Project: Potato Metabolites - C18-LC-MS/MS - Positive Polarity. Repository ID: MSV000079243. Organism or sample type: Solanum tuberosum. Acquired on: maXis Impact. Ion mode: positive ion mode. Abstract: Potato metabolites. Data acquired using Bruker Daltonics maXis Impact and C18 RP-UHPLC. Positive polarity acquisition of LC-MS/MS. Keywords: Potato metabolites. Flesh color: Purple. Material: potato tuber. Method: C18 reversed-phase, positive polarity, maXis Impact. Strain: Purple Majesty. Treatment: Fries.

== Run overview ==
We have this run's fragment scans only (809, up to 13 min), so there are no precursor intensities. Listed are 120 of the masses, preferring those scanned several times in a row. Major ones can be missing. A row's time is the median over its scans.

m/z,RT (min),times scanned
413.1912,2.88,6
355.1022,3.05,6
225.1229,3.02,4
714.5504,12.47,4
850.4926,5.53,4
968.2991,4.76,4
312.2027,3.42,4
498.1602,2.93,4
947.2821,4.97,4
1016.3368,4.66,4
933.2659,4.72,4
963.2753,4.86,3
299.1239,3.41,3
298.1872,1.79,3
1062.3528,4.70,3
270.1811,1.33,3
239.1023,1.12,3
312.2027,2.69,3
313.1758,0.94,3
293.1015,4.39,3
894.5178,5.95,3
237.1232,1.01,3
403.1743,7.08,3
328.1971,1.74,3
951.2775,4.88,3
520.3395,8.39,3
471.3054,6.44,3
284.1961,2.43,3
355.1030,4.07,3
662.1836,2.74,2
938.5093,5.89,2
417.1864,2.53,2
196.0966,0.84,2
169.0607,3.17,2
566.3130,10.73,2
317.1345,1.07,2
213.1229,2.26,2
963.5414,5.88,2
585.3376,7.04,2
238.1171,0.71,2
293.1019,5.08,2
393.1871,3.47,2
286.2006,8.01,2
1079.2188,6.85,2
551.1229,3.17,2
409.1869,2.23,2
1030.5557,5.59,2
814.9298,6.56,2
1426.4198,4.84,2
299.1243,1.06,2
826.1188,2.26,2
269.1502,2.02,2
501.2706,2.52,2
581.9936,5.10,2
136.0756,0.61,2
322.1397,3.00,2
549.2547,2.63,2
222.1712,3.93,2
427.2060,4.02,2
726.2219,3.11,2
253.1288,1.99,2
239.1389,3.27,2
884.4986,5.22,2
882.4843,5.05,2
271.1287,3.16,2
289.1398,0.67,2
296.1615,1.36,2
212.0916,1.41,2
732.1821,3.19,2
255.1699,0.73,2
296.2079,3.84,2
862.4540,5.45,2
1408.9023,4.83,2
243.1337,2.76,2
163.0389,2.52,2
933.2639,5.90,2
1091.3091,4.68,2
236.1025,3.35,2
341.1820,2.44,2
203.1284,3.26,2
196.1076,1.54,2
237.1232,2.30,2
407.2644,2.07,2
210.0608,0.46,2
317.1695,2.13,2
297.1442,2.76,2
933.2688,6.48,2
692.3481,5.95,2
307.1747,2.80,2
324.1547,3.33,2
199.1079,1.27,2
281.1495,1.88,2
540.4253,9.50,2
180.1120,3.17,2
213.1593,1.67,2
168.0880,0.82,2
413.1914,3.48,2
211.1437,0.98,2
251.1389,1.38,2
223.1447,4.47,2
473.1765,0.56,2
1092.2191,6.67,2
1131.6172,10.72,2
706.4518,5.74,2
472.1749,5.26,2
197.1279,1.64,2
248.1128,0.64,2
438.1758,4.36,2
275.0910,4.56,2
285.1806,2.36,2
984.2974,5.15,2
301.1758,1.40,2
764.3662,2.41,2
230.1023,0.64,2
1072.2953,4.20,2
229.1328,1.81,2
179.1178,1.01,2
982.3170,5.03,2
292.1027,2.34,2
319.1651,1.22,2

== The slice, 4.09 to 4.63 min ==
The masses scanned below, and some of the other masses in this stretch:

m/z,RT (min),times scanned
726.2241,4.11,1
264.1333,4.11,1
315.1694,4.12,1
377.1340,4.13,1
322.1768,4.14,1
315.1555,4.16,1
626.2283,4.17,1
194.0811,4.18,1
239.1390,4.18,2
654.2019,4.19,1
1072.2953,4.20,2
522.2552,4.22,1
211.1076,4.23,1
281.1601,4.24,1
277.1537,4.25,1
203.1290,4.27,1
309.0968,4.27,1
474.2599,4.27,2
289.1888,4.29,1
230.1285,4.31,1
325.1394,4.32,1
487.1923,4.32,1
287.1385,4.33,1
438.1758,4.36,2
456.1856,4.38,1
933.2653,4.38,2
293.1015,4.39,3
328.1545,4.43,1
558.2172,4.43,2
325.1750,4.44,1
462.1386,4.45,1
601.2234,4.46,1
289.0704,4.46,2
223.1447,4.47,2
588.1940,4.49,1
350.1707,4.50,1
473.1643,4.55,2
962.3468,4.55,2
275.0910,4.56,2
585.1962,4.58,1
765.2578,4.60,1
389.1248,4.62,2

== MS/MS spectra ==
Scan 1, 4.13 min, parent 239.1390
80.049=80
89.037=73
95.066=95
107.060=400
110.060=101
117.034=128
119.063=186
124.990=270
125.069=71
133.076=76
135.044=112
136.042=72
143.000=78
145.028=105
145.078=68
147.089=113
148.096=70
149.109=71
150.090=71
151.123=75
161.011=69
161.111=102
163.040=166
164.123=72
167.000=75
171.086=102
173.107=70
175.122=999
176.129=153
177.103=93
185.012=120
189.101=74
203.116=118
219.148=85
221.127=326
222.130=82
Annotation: Ion C12H19N2O3+, likely [M+H]+ of C12H18N2O3; structure open. Confidence 0.83.
Annotated peaks: 80.049 C5H6N+ | 107.060 C6H7N2+ | 110.060 C6H8NO+ | 133.076 C8H9N2+ | 135.044 C8H7O2+ | 148.096 C6H14NO3+ | 151.123 C9H15N2+ | 173.107 C11H13N2+ | 175.122 C11H15N2+ | 221.127 C12H17N2O2+

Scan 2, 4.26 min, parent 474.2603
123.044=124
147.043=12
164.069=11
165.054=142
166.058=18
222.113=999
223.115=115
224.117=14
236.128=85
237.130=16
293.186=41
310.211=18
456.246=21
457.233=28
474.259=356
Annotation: Likely Di-dihydrocaffeoyl spermidine, O=C(CCc1ccc(O)c(O)c1)NCCCCNCCCNC(=O)CCc1ccc(O)c(O)c1 (C25H35N3O6, [M+H]+). Confidence 0.81. Class: Phenols.
Annotated peaks: 123.044 C7H7O2+ (piece *Cc1ccc(O)c(O)c1) | 165.054 C9H9O3+ (piece *C(=O)CCc1ccc(O)c(O)c1) | 222.113 C12H16NO3+ (piece *CCCNC(=O)CCc1ccc(O)c(O)c1) | 236.128 C13H18NO3+ (piece *CCCCNC(=O)CCc1ccc(O)c(O)c1) | 293.186 C16H25N2O3+ | 474.259 C25H36N3O6+ (precursor)
Possible structures for C25H35N3O6 [M+H]+ (probability): 0.81 Di-dihydrocaffeoyl spermidine, O=C(CCc1ccc(O)c(O)c1)NCCCCNCCCNC(=O)CCc1ccc(O)c(O)c1 | 0.06 NCCCCN(CCCNC(=O)CCc1ccc(O)c(O)c1)C(=O)CCc1ccc(O)c(O)c1 | 0.03 NCCCNCCCCN(C(=O)CCc1ccc(O)c(O)c1)C(=O)CCc1ccc(O)c(O)c1 | 0.03 NCCCN(CCCCNC(=O)CCc1ccc(O)c(O)c1)C(=O)CCc1ccc(O)c(O)c1 | 0.07 other

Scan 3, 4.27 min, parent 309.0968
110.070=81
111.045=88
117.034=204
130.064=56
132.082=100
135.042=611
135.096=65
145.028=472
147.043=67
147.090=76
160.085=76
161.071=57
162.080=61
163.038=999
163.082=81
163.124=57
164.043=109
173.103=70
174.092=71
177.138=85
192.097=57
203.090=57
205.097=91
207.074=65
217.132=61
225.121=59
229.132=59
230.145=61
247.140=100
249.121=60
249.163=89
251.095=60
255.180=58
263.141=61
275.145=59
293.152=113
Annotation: Ion formula C15H17O7+; adduct and structure open. Confidence 0.98.
Annotated peaks: 145.028 C9H5O2+ | 147.043 C9H7O2+ | 163.038 C9H7O3+

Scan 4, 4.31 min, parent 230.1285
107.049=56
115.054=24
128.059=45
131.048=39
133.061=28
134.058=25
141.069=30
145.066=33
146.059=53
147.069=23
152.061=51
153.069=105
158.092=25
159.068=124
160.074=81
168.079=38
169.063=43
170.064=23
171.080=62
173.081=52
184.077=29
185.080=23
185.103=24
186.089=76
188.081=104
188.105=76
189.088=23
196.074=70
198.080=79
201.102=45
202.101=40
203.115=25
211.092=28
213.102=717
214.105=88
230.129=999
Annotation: Ion C13H16N3O+, likely [M+H]+ of C13H15N3O; structure open. Confidence 0.94.
Annotated peaks: 107.049 C7H7O+ | 131.048 C9H7O+ | 141.069 C11H9+ | 146.059 C9H8NO+ | 153.069 C12H9+ | 159.068 C10H9NO+• | 171.080 C12H11O+ | 188.081 C10H10N3O+ | 201.102 C12H13N2O+ | 213.102 C13H13N2O+ | 230.129 C13H16N3O+ (precursor)

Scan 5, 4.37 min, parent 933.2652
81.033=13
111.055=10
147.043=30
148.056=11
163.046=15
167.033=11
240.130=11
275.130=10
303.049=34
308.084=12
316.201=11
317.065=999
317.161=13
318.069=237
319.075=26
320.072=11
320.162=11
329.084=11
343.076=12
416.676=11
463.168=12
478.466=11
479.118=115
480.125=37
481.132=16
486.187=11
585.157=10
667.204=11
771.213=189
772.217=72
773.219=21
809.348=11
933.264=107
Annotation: C43H49O23, seen as [M]+. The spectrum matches Petunidin-3-coumaroyl rutinoside-5-glucoside, c1(O)cc(OC2OC(CO)C(O)C(O)C2O)c2cc(OC3OC(COC4OC(C)C(OC(=O)C=Cc5ccc(O)cc5)C(O)C4O)C(O)C(O)C3O)c(-c3cc(O)c(O)c(OC)c3)[o+]c2c1 (MSI level 2). Isomers are not excluded.
Annotated peaks: 317.065 C16H13O7+ | 479.118 C22H23O12+ | 771.213 C37H39O18+ | 933.264 C43H49O23+ (precursor)

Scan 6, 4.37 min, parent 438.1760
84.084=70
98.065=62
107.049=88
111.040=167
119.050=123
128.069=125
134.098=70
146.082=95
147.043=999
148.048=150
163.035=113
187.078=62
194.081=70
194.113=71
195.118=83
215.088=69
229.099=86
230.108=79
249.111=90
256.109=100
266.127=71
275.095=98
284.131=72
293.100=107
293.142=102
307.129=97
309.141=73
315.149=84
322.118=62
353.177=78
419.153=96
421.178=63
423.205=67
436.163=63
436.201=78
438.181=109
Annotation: Best ion formula, uncertain: C21H28NO9+. This scan alone may not settle the call. Confidence 0.80.
Annotated peaks: 107.049 C7H7O+ | 147.043 C9H7O2+ | 194.081 C10H12NO3+ | 249.111 C14H17O4+ | 256.109 C16H16O3+• | 293.100 C15H17O6+

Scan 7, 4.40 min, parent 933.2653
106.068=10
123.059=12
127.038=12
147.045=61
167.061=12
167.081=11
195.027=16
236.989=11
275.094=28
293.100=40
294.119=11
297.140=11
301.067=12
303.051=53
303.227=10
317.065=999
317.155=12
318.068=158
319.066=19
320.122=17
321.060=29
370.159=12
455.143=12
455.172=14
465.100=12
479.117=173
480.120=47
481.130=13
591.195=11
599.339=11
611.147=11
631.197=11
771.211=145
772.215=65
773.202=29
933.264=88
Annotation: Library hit: Petunidin-3-coumaroyl rutinoside-5-glucoside; C43H49O23; [M]+; C1(O)C(CO)OC(Oc2cc(O)cc3[o+]c(-c4cc(O)c(O)c(OC)c4)c(OC4OC(COC5OC(C)C(OC(=O)C=Cc6ccc(O)cc6)C(O)C5O)C(O)C(O)C4O)cc23)C(O)C1O. A positional isomer or stereoisomer could give the same spectrum.
Annotated peaks: 317.065 C16H13O7+ | 319.066 C12H15O10+ | 479.117 C22H23O12+ | 771.211 C37H39O18+ | 933.264 C43H49O23+ (precursor)

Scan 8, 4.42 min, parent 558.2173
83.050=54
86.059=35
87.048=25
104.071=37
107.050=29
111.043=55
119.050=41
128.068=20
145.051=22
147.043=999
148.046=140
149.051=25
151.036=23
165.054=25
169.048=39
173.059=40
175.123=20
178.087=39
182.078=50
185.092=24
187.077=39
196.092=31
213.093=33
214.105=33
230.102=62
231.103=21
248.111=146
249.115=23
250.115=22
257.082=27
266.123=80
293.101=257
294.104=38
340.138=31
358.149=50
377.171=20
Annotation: Ion C25H36NO13+, likely [M+H]+ of C25H35NO13; structure open. Confidence 0.90.
Annotated peaks: 83.050 C5H7O+ | 111.043 C6H7O2+ | 119.050 C8H7O+ | 147.043 C9H7O2+ | 173.059 C11H9O2+ | 230.102 C10H16NO5+ | 248.111 C10H18NO6+ | 266.123 C10H20NO7+ | 293.101 C15H17O6+ | 358.149 C16H24NO8+

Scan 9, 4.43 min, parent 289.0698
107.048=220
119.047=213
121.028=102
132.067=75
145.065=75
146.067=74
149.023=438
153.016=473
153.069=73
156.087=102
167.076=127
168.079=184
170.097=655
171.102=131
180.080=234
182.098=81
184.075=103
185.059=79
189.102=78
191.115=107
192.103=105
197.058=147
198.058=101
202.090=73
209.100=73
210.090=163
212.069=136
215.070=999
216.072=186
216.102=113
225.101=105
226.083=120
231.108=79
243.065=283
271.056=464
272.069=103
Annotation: Ion formula C15H13O6+; adduct and structure open.

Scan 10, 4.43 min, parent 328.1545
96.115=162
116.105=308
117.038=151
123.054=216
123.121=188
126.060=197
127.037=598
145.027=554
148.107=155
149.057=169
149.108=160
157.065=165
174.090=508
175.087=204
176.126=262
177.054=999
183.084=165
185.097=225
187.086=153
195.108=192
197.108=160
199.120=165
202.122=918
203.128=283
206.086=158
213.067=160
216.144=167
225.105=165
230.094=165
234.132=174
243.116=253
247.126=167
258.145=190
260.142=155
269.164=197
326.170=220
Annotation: Ion C19H22NO4+, likely [M+H]+ of C19H21NO4; structure open.

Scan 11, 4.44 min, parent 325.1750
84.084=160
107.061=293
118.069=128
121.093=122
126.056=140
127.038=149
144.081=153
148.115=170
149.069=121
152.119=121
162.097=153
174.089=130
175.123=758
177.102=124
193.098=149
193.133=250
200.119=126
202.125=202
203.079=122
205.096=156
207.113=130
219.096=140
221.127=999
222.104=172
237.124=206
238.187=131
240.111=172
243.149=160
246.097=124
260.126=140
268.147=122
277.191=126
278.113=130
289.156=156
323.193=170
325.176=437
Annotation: Best ion formula, uncertain: C16H25N2O5+. This spectrum alone may not be enough to confirm it. Confidence 0.52.
Annotated peaks: 127.038 C6H7O3+ | 144.081 C10H10N+ | 175.123 C11H15N2+ | 177.102 C10H13N2O+ | 193.133 C11H17N2O+ | 200.119 C14H16O+• | 205.096 C11H13N2O2+ | 207.113 C11H15N2O2+ | 219.096 C8H15N2O5+ | 221.127 C12H17N2O2+ | 240.111 C11H16N2O4+• | 243.149 C15H19N2O+ | 260.126 C15H18NO3+ | 278.113 C15H18O5+• | 325.176 C16H25N2O5+ (precursor)

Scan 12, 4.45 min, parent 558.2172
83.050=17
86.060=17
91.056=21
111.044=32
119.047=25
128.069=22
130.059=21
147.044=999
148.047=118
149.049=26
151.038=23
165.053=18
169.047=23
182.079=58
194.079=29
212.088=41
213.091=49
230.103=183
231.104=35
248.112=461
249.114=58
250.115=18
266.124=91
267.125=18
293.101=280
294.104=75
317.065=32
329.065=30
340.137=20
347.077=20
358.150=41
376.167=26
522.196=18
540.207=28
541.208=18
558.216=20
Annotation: Ion C25H36NO13+, likely [M+H]+ of C25H35NO13; structure open. Confidence 0.92.
Annotated peaks: 147.044 C9H7O2+ | 213.091 C14H13O2+ | 230.103 C10H16NO5+ | 248.112 C10H18NO6+ | 266.124 C10H20NO7+ | 293.101 C15H17O6+ | 358.150 C16H24NO8+ | 558.216 C25H36NO13+ (precursor)

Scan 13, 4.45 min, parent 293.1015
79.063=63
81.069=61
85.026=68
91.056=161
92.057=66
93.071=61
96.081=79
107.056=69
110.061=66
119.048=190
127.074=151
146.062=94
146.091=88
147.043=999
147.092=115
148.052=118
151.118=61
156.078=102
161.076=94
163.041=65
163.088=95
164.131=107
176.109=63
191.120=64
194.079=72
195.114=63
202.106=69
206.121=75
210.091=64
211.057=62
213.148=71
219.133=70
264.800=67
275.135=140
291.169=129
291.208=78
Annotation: Ion formula C15H17O6+; adduct and structure open. Confidence 0.98. Class: Cinnamic acids and derivatives.
Annotated peaks: 81.069 C6H9+ | 119.048 C8H7O+ | 127.074 C7H11O2+ | 147.043 C9H7O2+ | 148.052 C9H8O2+•

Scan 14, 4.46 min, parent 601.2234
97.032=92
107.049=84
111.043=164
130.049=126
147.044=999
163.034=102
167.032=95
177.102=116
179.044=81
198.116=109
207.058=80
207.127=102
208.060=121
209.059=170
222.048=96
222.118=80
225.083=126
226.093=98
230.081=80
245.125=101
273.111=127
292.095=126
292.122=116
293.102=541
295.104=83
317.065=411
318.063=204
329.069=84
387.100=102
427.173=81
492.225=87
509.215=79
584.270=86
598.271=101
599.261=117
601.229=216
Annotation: Small ions: 130.049 C5H8NO3+, 107.049 C7H7O+. No formula scored well. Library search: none.

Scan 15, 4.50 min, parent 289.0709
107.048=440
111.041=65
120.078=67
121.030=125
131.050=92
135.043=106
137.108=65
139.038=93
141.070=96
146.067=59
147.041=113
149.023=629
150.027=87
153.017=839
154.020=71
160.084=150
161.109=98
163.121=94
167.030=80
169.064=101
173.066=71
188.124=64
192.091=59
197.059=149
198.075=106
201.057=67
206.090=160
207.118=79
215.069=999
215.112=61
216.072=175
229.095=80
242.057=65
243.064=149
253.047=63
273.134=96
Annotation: Ion C15H13O6+, likely [M+H]+ of C15H12O6; structure open. Confidence 0.95.
Annotated peaks: 107.048 C7H7O+ | 135.043 C8H7O2+ | 139.038 C7H7O3+ | 141.070 C11H9+ | 149.023 C8H5O3+ | 153.017 C7H5O4+ | 169.064 C12H9O+ | 197.059 C13H9O2+ | 215.069 C13H11O3+ | 243.064 C14H11O4+
Possible structures for C15H12O6 [M+H]+ (probability): 0.13 Dihydrokaempferol, O=C1c2c(O)cc(O)cc2OC(c2ccc(O)cc2)C1O | 0.87 other

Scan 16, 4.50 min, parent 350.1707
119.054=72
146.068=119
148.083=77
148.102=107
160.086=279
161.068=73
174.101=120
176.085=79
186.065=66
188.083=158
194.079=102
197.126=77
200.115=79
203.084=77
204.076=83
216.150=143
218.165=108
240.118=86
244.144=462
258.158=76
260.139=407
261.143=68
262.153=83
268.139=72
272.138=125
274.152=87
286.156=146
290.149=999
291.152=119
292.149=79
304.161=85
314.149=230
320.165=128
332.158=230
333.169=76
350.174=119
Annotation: Ion C17H24N3O5+, likely [M+H]+ of C17H23N3O5; structure open. Confidence 0.92.
Annotated peaks: 160.086 C9H10N3+ | 174.101 C10H12N3+ | 186.065 C10H8N3O+ | 188.083 C12H12O2+• | 204.076 C10H10N3O2+ | 218.165 C13H20N3+ | 244.144 C14H18N3O+ | 258.158 C15H20N3O+ | 260.139 C14H18N3O2+ | 272.138 C15H18N3O2+ | 290.149 C15H20N3O3+ | 314.149 C17H20N3O3+ | 332.158 C17H22N3O4+ | 350.174 C17H24N3O5+ (precursor)

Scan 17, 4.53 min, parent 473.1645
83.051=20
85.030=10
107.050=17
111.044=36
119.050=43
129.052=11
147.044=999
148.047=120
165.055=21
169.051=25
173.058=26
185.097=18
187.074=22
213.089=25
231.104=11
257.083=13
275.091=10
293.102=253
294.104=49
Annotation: Ion C21H29O12+, likely [M+H]+ of C21H28O12; structure open. Confidence 0.94.
Annotated peaks: 119.050 C8H7O+ | 147.044 C9H7O2+ | 293.102 C15H17O6+
Possible structures for C21H28O12 [M+H]+ (probability): 0.10 CC1OC(OCC2OC(O)C(O)C(O)C2O)C(O)C(O)C1OC(=O)C=Cc1ccc(O)cc1 (in silico) | 0.05 CC1OC(OCC2OC(O)C(O)C(O)C2O)C(OC(=O)C=Cc2ccc(O)cc2)C(O)C1O (in silico) | 0.85 other

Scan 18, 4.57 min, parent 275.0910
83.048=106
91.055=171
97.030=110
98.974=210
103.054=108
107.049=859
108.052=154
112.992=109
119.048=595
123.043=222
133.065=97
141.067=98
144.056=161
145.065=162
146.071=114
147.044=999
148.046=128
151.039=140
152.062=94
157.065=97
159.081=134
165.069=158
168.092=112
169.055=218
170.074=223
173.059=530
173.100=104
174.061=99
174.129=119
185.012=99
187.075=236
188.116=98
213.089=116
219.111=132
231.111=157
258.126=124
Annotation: Ion formula C15H15O5+; adduct and structure open. Confidence 0.99.
Annotated peaks: 83.048 C5H7O+ | 91.055 C7H7+ | 103.054 C8H7+ | 107.049 C7H7O+ | 119.048 C8H7O+ | 123.043 C7H7O2+ | 133.065 C9H9O+ | 144.056 C10H8O+• | 145.065 C10H9O+ | 147.044 C9H7O2+ | 151.039 C8H7O3+ | 157.065 C11H9O+ | 159.081 C11H11O+ | 165.069 C13H9+ | 173.059 C11H9O2+ | 187.075 C12H11O2+

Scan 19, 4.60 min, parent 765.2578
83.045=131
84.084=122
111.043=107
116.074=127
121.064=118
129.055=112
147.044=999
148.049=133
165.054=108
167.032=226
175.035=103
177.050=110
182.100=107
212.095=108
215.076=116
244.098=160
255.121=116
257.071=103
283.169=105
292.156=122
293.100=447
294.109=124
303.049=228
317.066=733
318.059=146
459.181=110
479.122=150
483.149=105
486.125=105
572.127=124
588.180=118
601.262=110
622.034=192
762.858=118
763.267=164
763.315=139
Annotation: Best ion formula, uncertain: C36H45O18+. Confidence 0.63.
Annotated peaks: 121.064 C8H9O+ | 129.055 C6H9O3+ | 147.044 C9H7O2+ | 165.054 C9H9O3+ | 215.076 C6H15O8+ | 283.169 C19H23O2+ | 293.100 C15H17O6+ | 294.109 C15H18O6+• | 303.049 C15H11O7+ | 317.066 C16H13O7+ | 459.181 C28H27O6+ | 479.122 C15H27O17+ | 483.149 C22H27O12+ | 588.180 C29H32O13+• | 601.262 C32H41O11+

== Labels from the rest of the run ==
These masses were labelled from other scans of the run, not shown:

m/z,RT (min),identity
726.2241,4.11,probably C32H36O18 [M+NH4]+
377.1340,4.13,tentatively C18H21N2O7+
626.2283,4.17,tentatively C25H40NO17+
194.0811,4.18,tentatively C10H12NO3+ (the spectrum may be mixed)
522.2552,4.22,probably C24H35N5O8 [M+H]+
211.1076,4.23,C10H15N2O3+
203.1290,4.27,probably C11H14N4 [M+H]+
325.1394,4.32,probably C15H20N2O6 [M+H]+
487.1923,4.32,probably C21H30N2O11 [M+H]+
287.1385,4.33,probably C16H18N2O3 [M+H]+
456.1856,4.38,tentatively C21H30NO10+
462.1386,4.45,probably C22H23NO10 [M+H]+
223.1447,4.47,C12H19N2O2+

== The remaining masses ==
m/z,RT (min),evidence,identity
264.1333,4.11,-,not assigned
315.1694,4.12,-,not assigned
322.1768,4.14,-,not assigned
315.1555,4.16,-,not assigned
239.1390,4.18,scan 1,probably C12H18N2O3 [M+H]+
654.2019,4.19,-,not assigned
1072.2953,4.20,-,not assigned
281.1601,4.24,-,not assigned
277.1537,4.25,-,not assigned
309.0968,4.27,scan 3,C15H17O7+
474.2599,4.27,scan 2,"likely Di-dihydrocaffeoyl spermidine, C25H35N3O6 [M+H]+"
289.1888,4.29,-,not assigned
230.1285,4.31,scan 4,probably C13H15N3O [M+H]+
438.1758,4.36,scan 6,tentatively C21H28NO9+
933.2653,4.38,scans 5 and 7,"putatively Petunidin-3-coumaroyl rutinoside-5-glucoside or an isomer, C43H49O23 [M]+"
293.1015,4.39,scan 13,C15H17O6+
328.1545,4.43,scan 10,probably C19H21NO4 [M+H]+
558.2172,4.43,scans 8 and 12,probably C25H35NO13 [M+H]+
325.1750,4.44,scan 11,tentatively C16H25N2O5+
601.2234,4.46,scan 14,not assigned
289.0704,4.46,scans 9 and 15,probably C15H12O6 [M+H]+
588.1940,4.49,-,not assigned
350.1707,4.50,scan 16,probably C17H23N3O5 [M+H]+
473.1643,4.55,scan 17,probably C21H28O12 [M+H]+
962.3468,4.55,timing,probably [2M+NH4]+ of the molecule that gives 473.1643 (C21H28O12)
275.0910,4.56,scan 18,C15H15O5+
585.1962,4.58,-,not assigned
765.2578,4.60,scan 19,tentatively C36H45O18+
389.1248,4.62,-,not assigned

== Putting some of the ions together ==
- At 4.55 min, 2 masses probably come from one molecule, C21H28O12: 473.1643 [M+H]+ and 962.3468 [2M+NH4]+.